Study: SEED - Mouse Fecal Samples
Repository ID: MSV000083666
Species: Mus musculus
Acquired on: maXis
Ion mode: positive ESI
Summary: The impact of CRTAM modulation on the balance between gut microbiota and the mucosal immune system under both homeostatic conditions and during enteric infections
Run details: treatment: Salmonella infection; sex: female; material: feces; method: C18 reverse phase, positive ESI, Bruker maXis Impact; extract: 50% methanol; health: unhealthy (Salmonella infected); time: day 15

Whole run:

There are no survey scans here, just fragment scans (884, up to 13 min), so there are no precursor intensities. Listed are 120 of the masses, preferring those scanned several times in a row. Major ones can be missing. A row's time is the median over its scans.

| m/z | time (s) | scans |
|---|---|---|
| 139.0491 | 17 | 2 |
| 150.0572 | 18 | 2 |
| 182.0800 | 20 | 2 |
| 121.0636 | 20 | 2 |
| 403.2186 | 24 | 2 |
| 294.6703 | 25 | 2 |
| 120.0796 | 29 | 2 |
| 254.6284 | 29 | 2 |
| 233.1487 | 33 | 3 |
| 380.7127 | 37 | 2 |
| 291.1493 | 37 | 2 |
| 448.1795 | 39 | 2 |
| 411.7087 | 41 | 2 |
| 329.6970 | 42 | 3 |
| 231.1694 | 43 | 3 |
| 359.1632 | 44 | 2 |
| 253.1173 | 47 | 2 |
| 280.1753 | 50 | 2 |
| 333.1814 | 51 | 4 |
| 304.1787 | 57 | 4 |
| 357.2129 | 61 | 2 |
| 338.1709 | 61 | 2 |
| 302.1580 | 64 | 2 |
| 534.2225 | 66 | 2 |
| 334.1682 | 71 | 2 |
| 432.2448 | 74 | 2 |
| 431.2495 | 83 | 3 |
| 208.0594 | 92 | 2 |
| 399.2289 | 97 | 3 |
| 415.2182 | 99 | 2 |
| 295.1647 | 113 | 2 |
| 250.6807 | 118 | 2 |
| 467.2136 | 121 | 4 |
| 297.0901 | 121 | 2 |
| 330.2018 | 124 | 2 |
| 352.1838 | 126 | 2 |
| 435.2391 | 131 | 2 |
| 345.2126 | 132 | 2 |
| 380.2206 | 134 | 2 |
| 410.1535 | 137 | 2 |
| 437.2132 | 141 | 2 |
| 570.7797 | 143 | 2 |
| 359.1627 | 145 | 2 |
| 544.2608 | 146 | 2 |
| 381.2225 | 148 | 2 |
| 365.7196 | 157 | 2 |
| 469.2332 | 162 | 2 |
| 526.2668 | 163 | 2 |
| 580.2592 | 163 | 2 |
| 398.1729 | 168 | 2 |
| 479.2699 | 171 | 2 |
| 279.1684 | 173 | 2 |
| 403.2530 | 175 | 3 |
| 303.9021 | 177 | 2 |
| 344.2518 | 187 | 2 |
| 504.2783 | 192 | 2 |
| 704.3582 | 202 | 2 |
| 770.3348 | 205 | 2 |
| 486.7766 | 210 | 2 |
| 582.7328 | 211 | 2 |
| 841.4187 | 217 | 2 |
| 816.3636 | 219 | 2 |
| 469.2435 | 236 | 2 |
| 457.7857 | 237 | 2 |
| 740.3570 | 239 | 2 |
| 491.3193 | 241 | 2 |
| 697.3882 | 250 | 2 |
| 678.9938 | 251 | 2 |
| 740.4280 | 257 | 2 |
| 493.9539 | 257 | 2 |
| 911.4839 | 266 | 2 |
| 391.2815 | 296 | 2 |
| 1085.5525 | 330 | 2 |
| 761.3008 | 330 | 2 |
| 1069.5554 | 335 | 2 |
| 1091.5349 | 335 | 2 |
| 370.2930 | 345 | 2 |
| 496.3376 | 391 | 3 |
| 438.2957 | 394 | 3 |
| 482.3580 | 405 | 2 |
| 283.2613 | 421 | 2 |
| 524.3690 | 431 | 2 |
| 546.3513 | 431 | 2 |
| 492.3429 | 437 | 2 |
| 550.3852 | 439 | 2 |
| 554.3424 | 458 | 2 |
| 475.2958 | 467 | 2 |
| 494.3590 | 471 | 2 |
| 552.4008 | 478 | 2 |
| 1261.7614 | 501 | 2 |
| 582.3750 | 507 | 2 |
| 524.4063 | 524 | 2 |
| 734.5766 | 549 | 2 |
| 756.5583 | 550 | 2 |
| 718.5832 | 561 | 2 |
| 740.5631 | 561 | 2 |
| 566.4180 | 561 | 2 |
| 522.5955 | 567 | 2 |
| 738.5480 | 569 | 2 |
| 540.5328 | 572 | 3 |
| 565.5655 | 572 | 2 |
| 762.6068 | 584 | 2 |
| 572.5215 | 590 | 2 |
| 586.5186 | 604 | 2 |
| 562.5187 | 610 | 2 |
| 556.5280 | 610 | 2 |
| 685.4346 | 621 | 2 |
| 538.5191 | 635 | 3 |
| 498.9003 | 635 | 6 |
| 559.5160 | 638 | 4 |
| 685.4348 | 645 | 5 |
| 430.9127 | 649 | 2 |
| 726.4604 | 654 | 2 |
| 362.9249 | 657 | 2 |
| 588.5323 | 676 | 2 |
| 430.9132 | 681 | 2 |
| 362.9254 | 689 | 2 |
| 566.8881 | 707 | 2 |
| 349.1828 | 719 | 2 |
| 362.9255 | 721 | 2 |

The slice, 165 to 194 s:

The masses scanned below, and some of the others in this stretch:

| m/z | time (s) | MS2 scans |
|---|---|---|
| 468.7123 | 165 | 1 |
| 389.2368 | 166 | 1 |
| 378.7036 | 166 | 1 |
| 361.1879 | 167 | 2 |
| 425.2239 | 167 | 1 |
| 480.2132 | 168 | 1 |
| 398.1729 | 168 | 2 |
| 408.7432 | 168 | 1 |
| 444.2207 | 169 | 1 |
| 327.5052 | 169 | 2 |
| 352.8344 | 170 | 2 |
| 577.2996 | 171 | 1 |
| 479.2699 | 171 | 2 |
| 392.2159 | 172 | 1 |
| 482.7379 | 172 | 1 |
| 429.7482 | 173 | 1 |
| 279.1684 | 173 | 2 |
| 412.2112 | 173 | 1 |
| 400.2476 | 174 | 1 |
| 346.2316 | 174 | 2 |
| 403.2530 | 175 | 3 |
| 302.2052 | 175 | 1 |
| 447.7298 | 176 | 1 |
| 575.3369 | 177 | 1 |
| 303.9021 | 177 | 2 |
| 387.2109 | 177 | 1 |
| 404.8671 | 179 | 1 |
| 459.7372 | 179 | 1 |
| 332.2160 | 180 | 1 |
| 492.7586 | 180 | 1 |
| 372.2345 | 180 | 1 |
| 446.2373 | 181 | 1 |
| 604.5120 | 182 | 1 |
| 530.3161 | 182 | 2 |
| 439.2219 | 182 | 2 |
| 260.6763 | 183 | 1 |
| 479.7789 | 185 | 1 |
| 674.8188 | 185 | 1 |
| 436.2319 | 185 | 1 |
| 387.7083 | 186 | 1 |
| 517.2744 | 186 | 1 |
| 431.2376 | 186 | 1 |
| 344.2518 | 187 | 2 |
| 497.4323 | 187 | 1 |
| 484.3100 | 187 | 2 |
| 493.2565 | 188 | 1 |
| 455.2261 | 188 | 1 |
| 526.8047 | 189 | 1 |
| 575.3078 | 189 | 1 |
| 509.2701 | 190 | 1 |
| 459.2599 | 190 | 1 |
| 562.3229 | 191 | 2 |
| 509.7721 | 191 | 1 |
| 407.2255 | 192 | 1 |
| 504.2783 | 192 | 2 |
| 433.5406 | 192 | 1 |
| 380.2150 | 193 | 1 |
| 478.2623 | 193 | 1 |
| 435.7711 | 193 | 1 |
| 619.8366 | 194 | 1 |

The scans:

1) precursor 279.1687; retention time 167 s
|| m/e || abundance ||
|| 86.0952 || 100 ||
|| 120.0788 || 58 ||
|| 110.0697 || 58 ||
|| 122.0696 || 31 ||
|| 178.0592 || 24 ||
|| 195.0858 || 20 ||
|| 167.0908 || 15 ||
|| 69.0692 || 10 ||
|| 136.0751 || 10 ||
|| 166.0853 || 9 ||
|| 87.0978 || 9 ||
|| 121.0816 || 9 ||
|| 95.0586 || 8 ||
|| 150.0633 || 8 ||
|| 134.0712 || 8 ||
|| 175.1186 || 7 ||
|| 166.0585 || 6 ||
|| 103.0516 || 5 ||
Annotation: Ion C15H23N2O3+, likely [M+H]+ of C15H22N2O3; structure open.
Candidates for C15H22N2O3 [M+H]+, with the chance of each: H-Leu-Phe-OH, CC(C)CC(N)C(=O)NC(Cc1ccccc1)C(=O)O: 0.15; H-Ile-Phe, CCC(C)C(N)C(=O)NC(Cc1ccccc1)C(=O)O: 0.06; something else: 0.79
Peak formulas, by exact mass: 69.0692 = C5H9+; 86.0952 = C5H12N+; 95.0586 = C5H7N2+; 136.0751 = C8H10NO+; 166.0853 = C9H12NO2+; 195.0858 = C10H13NO3+•

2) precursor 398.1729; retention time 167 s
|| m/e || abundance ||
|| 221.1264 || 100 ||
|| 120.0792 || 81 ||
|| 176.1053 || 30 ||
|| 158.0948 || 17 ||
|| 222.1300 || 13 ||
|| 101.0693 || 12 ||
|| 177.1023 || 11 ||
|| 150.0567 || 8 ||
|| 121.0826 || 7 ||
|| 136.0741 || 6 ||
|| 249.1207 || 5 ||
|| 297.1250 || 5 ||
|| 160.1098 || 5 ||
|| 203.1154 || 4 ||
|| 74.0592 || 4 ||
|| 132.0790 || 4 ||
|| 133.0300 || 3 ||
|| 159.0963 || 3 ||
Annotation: Tentatively Thr-Phe-Met, CSCCC(NC(=O)C(Cc1ccccc1)NC(=O)C(N)C(C)O)C(=O)O or a related isomer (C18H27N3O5S, [M+H]+).
Peak formulas, by exact mass: 74.0592 = C3H8NO+; 101.0693 = C4H9N2O+; 136.0741 = C8H10NO+; 150.0567 = C5H12NO2S+; 158.0948 = C11H12N+; 160.1098 = C11H14N+; 176.1053 = C11H14NO+; 203.1154 = C12H15N2O+; 221.1264 = C12H17N2O2+; 249.1207 = C13H17N2O3+; 297.1250 = C14H21N2O3S+

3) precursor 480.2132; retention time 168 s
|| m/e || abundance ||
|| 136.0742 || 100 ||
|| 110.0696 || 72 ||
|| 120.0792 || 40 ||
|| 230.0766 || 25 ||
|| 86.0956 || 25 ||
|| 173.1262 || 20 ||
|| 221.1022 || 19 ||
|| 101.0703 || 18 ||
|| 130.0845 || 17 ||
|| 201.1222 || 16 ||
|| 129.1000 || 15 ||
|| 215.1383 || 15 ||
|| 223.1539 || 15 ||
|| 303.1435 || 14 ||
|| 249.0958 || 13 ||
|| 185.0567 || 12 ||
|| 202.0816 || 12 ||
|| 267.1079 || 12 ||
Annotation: Low-mass fragments fit 110.0696 C5H8N3+, 101.0703 C4H9N2O+, 86.0956 C5H12N+. Commonly read as 110.0696 (histidine immonium), though other structures fit. No confident formula. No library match.

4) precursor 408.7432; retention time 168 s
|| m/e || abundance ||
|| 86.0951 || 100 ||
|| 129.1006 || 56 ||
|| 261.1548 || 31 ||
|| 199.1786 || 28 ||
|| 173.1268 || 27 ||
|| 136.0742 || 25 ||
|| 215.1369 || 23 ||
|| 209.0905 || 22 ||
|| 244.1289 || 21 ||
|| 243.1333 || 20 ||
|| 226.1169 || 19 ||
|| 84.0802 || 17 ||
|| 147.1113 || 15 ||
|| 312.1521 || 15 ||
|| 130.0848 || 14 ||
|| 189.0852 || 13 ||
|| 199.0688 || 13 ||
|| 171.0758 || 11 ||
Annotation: Low-mass fragments fit 86.0951 C5H12N+, 84.0802 C5H10N+. Commonly read as 86.0951 (leucine or isoleucine immonium), 84.0802 (lysine or pipecolate immonium), though other structures fit. No confident formula. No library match.

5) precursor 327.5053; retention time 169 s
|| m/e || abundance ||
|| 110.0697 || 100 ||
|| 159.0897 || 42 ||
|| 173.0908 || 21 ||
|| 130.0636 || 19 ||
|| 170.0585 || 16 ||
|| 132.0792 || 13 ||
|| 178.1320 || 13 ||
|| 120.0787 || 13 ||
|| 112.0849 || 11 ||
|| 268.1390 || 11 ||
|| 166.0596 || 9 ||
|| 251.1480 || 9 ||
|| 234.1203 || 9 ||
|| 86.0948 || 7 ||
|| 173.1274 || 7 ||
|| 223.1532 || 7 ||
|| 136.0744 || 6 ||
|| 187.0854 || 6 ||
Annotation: Low-mass fragments fit 110.0697 C5H8N3+, 86.0948 C5H12N+. Commonly read as 110.0697 (histidine immonium), though other structures fit. No confident formula. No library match.

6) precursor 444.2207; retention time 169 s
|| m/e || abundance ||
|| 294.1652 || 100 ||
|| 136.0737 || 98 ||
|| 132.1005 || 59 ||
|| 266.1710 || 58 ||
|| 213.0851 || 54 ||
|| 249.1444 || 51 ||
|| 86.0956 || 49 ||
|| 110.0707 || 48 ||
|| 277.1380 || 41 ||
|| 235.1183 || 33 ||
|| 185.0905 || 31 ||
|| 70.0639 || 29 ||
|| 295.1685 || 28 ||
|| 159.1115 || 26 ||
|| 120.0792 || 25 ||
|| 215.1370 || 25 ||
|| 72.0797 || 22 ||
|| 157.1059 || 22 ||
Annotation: Low-mass fragments fit 86.0956 C5H12N+, 72.0797 C4H10N+, 70.0639 C4H8N+. Commonly read as 86.0956 (leucine or isoleucine immonium), 70.0639 (proline immonium), though other structures fit. No confident formula. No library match.

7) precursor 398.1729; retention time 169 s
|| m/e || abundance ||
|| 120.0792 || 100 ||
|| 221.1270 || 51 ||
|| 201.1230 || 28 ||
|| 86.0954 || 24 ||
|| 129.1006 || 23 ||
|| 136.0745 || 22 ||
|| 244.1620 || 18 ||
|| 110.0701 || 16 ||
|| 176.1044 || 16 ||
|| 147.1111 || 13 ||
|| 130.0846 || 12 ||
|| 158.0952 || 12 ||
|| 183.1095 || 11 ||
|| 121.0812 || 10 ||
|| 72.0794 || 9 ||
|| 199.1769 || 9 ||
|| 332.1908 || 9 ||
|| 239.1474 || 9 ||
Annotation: Tentatively Thr-Phe-Met, CSCCC(NC(=O)C(Cc1ccccc1)NC(=O)C(N)C(C)O)C(=O)O or a related isomer (C18H27N3O5S, [M+H]+).
Peak formulas, by exact mass: 72.0794 = C4H10N+; 86.0954 = C5H12N+; 110.0701 = C5H8N3+; 129.1006 = C6H13N2O+; 130.0846 = C6H12NO2+; 136.0745 = C8H10NO+; 147.1111 = C6H15N2O2+; 158.0952 = C11H12N+; 176.1044 = C11H14NO+; 201.1230 = C12H15N3+•; 221.1270 = C12H17N2O2+; 244.1620 = C11H22N3O3+

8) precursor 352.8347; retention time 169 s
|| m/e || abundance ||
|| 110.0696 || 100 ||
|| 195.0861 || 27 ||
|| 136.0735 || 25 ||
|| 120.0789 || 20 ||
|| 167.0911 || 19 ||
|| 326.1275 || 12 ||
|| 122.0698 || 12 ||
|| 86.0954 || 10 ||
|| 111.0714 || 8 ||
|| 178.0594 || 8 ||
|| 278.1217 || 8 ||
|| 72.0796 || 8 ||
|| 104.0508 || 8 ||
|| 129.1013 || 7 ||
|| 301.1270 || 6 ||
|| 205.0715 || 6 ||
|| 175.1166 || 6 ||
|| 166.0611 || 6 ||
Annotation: Low-mass fragments fit 110.0696 C5H8N3+, 86.0954 C5H12N+, 72.0796 C4H10N+. Commonly read as 110.0696 (histidine immonium), though other structures fit. No confident formula. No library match.

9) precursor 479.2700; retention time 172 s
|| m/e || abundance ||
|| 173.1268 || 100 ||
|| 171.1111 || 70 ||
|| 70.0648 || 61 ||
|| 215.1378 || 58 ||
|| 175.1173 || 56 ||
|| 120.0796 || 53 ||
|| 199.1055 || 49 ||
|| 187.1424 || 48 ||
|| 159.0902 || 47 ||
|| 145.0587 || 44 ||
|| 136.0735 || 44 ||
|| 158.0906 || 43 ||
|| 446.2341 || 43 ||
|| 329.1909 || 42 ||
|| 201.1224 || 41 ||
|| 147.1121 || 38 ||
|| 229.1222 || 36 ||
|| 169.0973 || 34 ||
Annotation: Low-mass fragments fit 159.0902 C10H11N2+, 145.0587 C5H9N2O3+, 70.0648 C4H8N+. Commonly read as 159.0902 (tryptophan immonium), 70.0648 (proline immonium), though other structures fit. No confident formula. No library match.

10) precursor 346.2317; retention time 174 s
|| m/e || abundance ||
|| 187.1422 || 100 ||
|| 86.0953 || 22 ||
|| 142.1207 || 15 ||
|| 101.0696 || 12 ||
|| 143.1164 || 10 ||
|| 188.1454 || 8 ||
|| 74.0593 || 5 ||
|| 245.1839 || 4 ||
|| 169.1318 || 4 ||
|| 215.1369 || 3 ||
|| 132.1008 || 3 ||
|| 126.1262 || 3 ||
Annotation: Ion C16H32N3O5+, likely [M+H]+ of C16H31N3O5; structure open. Likely class: Polypeptides.
Candidates for C16H31N3O5 [M+H]+, with the chance of each: Thr-Ile-Leu, CCC(C)C(NC(=O)C(N)C(C)O)C(=O)NC(CC(C)C)C(=O)O: 0.10; Thr-Ile-Ile, CCC(C)C(NC(=O)C(NC(=O)C(N)C(C)O)C(C)CC)C(=O)O: 0.08; Thr-Leu-Ile, CCC(C)C(NC(=O)C(CC(C)C)NC(=O)C(N)C(C)O)C(=O)O: 0.05; Thr-Leu-Leu, CC(C)CC(NC(=O)C(CC(C)C)NC(=O)C(N)C(C)O)C(=O)O: 0.04; something else: 0.73
Peak formulas, by exact mass: 74.0593 = C3H8NO+; 86.0953 = C5H12N+; 101.0696 = C4H9N2O+; 142.1207 = C8H16NO+; 143.1164 = C7H15N2O+; 187.1422 = C9H19N2O2+

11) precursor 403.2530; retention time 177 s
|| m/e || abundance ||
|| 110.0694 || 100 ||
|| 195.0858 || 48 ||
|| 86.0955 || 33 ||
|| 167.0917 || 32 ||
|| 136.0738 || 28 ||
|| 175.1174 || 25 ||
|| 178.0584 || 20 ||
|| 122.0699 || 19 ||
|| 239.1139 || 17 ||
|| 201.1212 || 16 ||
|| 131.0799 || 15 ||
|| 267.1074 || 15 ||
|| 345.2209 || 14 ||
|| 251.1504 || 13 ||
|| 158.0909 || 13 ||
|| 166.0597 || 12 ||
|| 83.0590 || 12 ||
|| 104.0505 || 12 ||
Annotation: Ion C18H35N4O6+, likely [M+H]+ of C18H34N4O6; structure open. This scan alone may not settle the call.
Peak formulas, by exact mass: 83.0590 = C4H7N2+; 86.0955 = C5H12N+; 110.0694 = C5H8N3+; 122.0699 = C6H8N3+; 131.0799 = C5H11N2O2+; 136.0738 = C8H10NO+; 158.0909 = C6H12N3O2+; 166.0597 = C7H8N3O2+; 167.0917 = C7H11N4O+; 175.1174 = C6H15N4O2+; 178.0584 = C8H8N3O2+; 201.1212 = C9H17N2O3+; 239.1139 = C12H17NO4+•; 251.1504 = C14H21NO3+•

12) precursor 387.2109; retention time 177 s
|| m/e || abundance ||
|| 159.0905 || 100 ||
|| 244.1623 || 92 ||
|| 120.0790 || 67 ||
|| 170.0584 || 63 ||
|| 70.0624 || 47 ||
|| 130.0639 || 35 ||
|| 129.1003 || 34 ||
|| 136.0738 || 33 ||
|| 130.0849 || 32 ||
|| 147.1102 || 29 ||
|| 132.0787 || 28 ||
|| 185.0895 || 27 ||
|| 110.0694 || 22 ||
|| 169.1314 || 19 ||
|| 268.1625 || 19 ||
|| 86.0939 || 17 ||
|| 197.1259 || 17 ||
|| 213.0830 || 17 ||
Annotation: Low-mass fragments fit 147.1102 C6H15N2O2+, 130.0639 C9H8N+. Commonly read as 130.0639 (indole methylene), though other structures fit. No confident formula. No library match.

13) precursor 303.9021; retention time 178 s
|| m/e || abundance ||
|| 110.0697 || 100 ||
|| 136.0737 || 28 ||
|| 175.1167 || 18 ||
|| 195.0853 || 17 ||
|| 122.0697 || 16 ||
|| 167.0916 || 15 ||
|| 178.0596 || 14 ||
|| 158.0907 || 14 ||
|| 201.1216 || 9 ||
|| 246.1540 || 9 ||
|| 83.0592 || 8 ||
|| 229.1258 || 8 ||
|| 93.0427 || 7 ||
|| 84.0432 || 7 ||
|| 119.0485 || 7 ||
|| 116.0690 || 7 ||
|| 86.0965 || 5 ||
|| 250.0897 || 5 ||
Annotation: Low-mass fragments fit 86.0965 C5H12N+, 84.0432 C4H6NO+, 83.0592 C4H7N2+. No confident formula. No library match.

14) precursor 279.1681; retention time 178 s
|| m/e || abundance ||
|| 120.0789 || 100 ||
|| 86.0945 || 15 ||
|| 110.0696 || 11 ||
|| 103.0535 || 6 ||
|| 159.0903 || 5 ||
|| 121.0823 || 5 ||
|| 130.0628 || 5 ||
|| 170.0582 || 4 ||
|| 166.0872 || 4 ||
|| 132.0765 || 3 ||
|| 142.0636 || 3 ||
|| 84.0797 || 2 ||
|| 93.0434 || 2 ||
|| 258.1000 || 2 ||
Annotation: Tentatively 2-[[(2S)-2-amino-3-phenylpropanoyl]amino]hexanoic acid, CCCCC(NC(=O)C(N)Cc1ccccc1)C(=O)O or a related isomer (C15H22N2O3, [M+H]+). Likely class: Carboxylic acids and derivatives.
Peak formulas, by exact mass: 86.0945 = C5H12N+; 103.0535 = C8H7+; 130.0628 = C9H8N+; 159.0903 = C10H11N2+

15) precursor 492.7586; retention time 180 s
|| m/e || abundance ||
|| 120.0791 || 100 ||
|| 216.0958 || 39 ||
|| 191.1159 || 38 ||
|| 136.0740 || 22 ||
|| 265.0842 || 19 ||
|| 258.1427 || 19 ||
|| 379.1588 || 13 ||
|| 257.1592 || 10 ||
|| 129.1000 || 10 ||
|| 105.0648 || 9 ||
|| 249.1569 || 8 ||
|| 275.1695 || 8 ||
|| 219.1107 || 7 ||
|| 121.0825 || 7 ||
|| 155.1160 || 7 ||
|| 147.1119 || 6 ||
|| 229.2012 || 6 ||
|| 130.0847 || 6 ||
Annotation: No confident formula. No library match.

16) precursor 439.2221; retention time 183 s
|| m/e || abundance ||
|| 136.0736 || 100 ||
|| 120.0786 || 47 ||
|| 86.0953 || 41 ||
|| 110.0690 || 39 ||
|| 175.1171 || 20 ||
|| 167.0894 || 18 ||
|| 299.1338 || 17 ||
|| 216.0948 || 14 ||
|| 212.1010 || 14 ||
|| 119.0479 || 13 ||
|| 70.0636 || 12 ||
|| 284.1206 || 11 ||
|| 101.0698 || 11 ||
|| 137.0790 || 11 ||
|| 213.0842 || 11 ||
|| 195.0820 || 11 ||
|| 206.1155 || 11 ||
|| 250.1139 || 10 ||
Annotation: Low-mass fragments fit 101.0698 C4H9N2O+, 86.0953 C5H12N+, 70.0636 C4H8N+. Commonly read as 86.0953 (leucine or isoleucine immonium), though other structures fit. No confident formula. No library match.

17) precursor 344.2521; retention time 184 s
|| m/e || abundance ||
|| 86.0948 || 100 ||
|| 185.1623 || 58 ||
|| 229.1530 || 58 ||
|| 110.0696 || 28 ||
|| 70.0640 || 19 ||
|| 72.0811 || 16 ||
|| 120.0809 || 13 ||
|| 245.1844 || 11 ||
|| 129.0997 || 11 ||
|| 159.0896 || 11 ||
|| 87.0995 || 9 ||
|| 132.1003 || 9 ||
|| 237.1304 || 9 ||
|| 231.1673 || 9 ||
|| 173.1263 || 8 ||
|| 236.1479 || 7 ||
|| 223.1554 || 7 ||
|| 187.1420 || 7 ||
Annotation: Ion C17H34N3O4+, likely [M+H]+ of C17H33N3O4; structure open.
Peak formulas, by exact mass: 70.0640 = C4H8N+; 72.0811 = C4H10N+; 86.0948 = C5H12N+; 110.0696 = C5H8N3+; 132.1003 = C6H14NO2+; 159.0896 = C10H11N2+; 173.1263 = C8H17N2O2+; 185.1623 = C10H21N2O+; 187.1420 = C9H19N2O2+; 229.1530 = C11H21N2O3+; 231.1673 = C11H23N2O3+; 245.1844 = C12H25N2O3+ (loss of C5H9NO)

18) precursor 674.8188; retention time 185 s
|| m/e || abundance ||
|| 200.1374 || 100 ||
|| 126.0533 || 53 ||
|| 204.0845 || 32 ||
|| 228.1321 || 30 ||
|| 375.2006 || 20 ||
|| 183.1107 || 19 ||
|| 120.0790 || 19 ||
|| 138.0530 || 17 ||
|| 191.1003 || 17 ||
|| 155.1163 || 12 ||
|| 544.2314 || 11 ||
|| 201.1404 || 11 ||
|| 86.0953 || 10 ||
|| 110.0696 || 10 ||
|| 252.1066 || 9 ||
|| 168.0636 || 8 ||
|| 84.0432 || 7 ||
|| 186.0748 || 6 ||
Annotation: Low-mass fragments fit 110.0696 C5H8N3+, 86.0953 C5H12N+, 84.0432 C4H6NO+. No confident formula. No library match.

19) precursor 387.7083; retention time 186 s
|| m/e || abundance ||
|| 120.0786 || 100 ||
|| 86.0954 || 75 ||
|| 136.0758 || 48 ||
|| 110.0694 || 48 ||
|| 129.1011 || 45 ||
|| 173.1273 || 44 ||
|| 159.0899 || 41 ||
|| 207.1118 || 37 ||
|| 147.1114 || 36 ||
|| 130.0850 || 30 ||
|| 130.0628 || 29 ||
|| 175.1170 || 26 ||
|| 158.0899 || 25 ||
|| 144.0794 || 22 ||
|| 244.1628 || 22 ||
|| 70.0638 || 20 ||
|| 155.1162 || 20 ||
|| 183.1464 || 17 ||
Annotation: Low-mass fragments fit 159.0899 C10H11N2+, 144.0794 C10H10N+, 86.0954 C5H12N+, 70.0638 C4H8N+. Commonly read as 159.0899 (tryptophan immonium), 86.0954 (leucine or isoleucine immonium), 70.0638 (proline immonium), though other structures fit. No confident formula. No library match.

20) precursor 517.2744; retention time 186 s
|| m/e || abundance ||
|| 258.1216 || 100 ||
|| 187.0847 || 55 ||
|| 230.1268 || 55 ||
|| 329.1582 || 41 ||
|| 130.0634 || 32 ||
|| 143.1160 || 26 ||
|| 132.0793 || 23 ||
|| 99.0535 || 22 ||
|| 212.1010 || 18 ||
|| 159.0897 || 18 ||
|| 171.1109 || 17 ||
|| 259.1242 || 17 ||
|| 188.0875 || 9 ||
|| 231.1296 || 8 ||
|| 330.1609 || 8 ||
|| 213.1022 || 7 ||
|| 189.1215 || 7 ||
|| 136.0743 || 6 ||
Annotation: Ion C25H37N6O6+, likely [M+H]+ of C25H36N6O6; structure open.
Candidates for C25H36N6O6 [M+H]+, with the chance of each: CC(N)C(=O)NC(Cc1c[nH]c2ccccc12)C(=O)NC(C)C(=O)NC(C(=O)NC(C)C(=O)O)C(C)C (in silico): 0.10; something else: 0.90
Peak formulas, by exact mass: 99.0535 = C4H7N2O+; 130.0634 = C9H8N+; 132.0793 = C9H10N+; 136.0743 = C8H10NO+; 143.1160 = C7H15N2O+; 159.0897 = C10H11N2+; 171.1109 = C8H15N2O2+; 187.0847 = C11H11N2O+; 189.1215 = C8H17N2O3+; 212.1010 = C9H14N3O3+; 230.1268 = C13H16N3O+; 258.1216 = C14H16N3O2+; 329.1582 = C17H21N4O3+

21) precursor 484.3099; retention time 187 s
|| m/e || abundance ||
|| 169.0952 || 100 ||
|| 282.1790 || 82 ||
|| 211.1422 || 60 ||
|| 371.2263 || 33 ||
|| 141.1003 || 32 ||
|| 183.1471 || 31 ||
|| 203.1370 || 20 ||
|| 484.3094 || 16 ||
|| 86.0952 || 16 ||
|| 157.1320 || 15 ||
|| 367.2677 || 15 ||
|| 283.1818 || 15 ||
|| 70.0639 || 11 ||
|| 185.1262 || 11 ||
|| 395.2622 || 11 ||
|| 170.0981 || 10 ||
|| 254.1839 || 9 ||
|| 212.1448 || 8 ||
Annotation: Ion C23H42N5O6+, likely [M+H]+ of C23H41N5O6; structure open. Likely class: Polypeptides.
Candidates for C23H41N5O6 [M+H]+, with the chance of each: CCC(C)C(N)C(=O)N1CCCC1C(=O)NC(C)C(=O)NC(C(=O)NC(C)C(=O)O)C(C)CC (in silico): 0.09; CCC(C)C(NC(=O)C(C)NC(=O)C1CCCN1C(=O)C(N)CC(C)C)C(=O)NC(C)C(=O)O (in silico): 0.03; something else: 0.88
Peak formulas, by exact mass: 70.0639 = C4H8N+; 86.0952 = C5H12N+; 141.1003 = C7H13N2O+; 157.1320 = C8H17N2O+; 169.0952 = C8H13N2O2+; 183.1471 = C10H19N2O+; 185.1262 = C9H17N2O2+; 203.1370 = C9H19N2O3+; 211.1422 = C11H19N2O2+; 254.1839 = C13H24N3O2+; 282.1790 = C14H24N3O3+; 367.2677 = C19H35N4O3+; 371.2263 = C17H31N4O5+; 395.2622 = C20H35N4O4+ (loss of C3H7NO2); 484.3094 = precursor

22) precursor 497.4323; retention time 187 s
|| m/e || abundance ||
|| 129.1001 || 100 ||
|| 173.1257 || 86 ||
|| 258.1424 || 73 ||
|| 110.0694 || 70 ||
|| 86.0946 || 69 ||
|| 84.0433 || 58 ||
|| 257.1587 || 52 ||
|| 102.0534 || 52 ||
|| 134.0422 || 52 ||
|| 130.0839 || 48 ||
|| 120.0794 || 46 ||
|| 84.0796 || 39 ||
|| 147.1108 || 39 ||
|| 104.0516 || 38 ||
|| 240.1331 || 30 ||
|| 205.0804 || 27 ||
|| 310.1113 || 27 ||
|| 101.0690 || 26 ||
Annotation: Low-mass fragments fit 147.1108 C6H15N2O2+, 102.0534 C4H8NO2+, 101.0690 C4H9N2O+, 86.0946 C5H12N+, 84.0796 C5H10N+, 84.0433 C4H6NO+. Commonly read as 86.0946 (leucine or isoleucine immonium), 84.0796 (lysine or pipecolate immonium), 84.0433 (glutamate or glutamine fragment), though other structures fit. No confident formula. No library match.

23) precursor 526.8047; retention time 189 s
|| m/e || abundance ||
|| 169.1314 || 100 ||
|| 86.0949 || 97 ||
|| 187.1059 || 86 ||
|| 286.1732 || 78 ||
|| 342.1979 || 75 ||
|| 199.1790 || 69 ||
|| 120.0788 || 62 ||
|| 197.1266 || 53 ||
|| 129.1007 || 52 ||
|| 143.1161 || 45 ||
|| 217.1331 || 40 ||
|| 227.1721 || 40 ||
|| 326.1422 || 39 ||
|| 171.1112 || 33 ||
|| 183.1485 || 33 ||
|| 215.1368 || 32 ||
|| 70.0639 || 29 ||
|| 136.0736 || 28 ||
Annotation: Low-mass fragments fit 86.0949 C5H12N+, 70.0639 C4H8N+. Commonly read as 86.0949 (leucine or isoleucine immonium), 70.0639 (proline immonium), though other structures fit. No confident formula. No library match.

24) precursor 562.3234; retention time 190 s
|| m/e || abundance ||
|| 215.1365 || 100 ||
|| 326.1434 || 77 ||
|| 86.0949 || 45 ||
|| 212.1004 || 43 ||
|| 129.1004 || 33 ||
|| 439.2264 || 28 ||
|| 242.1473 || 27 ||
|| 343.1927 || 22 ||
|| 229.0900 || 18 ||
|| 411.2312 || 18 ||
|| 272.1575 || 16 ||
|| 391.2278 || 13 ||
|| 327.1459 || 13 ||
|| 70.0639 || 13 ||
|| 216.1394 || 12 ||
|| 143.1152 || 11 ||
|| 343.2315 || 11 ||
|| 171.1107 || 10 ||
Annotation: Low-mass fragments fit 86.0949 C5H12N+, 70.0639 C4H8N+. Commonly read as 86.0949 (leucine or isoleucine immonium), though other structures fit. No confident formula. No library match.

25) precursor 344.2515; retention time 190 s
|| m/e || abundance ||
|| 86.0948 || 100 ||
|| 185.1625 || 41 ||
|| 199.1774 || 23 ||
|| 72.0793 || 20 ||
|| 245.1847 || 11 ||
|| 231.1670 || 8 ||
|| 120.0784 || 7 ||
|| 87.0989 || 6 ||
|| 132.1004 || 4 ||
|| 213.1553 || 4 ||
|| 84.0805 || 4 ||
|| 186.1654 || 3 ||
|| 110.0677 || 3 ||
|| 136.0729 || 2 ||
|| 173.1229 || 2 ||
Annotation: Ion C17H34N3O4+, likely [M+H]+ of C17H33N3O4; structure open. Likely class: Polypeptides.
Candidates for C17H33N3O4 [M+H]+, with the chance of each: Val-Ile-Ile, CCC(C)C(NC(=O)C(NC(=O)C(N)C(C)C)C(C)CC)C(=O)O: 0.06; Val-Ile-Leu, CCC(C)C(NC(=O)C(N)C(C)C)C(=O)NC(CC(C)C)C(=O)O: 0.04; Val-Leu-Ile, CCC(C)C(NC(=O)C(CC(C)C)NC(=O)C(N)C(C)C)C(=O)O: 0.03; something else: 0.87
Peak formulas, by exact mass: 72.0793 = C4H10N+; 86.0948 = C5H12N+; 132.1004 = C6H14NO2+; 185.1625 = C10H21N2O+; 199.1774 = C11H23N2O+; 231.1670 = C11H23N2O3+; 245.1847 = C12H25N2O3+ (loss of C5H9NO)

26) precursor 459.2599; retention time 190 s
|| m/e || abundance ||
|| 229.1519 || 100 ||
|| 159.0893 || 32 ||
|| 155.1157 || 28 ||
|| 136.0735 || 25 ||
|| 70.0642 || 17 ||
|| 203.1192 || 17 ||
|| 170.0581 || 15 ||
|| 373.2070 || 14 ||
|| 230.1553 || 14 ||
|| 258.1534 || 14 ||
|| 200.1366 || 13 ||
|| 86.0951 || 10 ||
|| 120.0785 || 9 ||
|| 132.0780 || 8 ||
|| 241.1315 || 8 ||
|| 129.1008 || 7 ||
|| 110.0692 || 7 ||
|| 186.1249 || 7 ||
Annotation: Ion C21H39N4O5S+, likely [M+H]+ of C21H38N4O5S; structure open.
Peak formulas, by exact mass: 70.0642 = C4H8N+; 86.0951 = C5H12N+; 110.0692 = C5H8N3+; 129.1008 = C6H13N2O+; 136.0735 = C8H10NO+; 155.1157 = C8H15N2O+; 159.0893 = C10H11N2+; 186.1249 = C13H16N+; 200.1366 = C9H18N3O2+; 203.1192 = C9H19N2OS+; 229.1519 = C11H21N2O3+

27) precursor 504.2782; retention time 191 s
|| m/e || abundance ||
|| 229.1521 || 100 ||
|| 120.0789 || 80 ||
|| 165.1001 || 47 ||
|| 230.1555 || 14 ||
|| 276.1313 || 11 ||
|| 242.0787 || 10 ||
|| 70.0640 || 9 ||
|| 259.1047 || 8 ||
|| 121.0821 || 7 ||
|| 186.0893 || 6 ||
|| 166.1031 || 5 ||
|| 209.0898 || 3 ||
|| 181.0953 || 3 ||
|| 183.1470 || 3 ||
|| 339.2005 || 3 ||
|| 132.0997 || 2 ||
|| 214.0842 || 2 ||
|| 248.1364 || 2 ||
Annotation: Composition C25H38N5O6+; not identified further.
Peak formulas, by exact mass: 70.0640 = C4H8N+; 165.1001 = C9H13N2O+; 186.0893 = C12H12NO+; 229.1521 = C11H21N2O3+; 242.0787 = C14H12NO3+; 259.1047 = C14H15N2O3+; 276.1313 = C14H18N3O3+

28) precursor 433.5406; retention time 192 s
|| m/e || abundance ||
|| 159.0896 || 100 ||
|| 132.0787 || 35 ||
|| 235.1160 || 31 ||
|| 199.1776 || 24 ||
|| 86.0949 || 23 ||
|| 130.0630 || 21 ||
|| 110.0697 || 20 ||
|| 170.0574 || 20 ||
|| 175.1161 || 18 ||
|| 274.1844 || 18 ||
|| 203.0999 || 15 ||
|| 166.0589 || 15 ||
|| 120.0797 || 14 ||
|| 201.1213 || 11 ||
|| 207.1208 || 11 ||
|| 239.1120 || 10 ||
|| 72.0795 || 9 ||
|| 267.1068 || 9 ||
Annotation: Low-mass fragments fit 159.0896 C10H11N2+, 110.0697 C5H8N3+, 86.0949 C5H12N+, 72.0795 C4H10N+. Commonly read as 159.0896 (tryptophan immonium), 110.0697 (histidine immonium), 86.0949 (leucine or isoleucine immonium), though other structures fit. No confident formula. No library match.

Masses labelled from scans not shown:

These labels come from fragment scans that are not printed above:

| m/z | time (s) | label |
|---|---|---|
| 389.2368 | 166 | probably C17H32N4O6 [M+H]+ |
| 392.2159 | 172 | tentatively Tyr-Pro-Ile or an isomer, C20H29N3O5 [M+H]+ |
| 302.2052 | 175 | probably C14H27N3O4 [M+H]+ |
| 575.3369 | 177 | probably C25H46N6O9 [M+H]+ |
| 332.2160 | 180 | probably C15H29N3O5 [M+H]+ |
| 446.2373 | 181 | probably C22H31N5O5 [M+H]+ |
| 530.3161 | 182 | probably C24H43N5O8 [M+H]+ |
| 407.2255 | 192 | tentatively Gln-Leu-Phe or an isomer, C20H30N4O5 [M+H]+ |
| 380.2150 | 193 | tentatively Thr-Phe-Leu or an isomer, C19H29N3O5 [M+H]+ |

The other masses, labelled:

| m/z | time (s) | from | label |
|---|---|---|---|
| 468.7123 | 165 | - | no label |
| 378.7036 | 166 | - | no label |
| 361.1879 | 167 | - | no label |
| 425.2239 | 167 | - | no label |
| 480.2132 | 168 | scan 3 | no label |
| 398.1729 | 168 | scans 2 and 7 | tentatively Thr-Phe-Met or an isomer, C18H27N3O5S [M+H]+ |
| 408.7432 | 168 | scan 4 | no label |
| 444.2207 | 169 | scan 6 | no label |
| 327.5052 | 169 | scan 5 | no label |
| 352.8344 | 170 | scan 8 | no label |
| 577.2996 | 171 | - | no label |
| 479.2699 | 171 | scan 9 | no label |
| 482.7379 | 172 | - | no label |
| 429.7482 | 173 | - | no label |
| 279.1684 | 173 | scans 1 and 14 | tentatively 2-[[(2S)-2-amino-3-phenylpropanoyl]amino]hexanoic acid or an isomer, C15H22N2O3 [M+H]+ |
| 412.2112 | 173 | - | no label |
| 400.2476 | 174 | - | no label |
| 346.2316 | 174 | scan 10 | probably C16H31N3O5 [M+H]+ |
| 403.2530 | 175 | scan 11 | probably C18H34N4O6 [M+H]+ |
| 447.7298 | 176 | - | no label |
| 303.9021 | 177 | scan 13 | no label |
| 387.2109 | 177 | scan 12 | no label |
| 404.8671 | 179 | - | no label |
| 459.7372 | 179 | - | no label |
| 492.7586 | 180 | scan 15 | no label |
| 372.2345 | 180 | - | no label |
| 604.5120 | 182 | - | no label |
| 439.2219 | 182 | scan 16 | no label |
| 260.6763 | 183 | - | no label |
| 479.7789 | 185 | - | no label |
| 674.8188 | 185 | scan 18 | no label |
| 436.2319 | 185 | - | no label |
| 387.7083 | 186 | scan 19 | no label |
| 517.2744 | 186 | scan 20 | probably C25H36N6O6 [M+H]+ |
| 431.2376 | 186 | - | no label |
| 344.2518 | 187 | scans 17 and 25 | probably C17H33N3O4 [M+H]+ |
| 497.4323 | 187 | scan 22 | no label |
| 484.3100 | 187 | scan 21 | probably C23H41N5O6 [M+H]+ |
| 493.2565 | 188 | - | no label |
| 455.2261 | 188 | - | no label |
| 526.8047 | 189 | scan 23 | no label |
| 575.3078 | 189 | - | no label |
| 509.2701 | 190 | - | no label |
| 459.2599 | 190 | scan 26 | probably C21H38N4O5S [M+H]+ |
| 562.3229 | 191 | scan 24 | no label |
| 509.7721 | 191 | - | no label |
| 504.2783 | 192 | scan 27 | C25H38N5O6+ |
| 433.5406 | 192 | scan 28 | no label |
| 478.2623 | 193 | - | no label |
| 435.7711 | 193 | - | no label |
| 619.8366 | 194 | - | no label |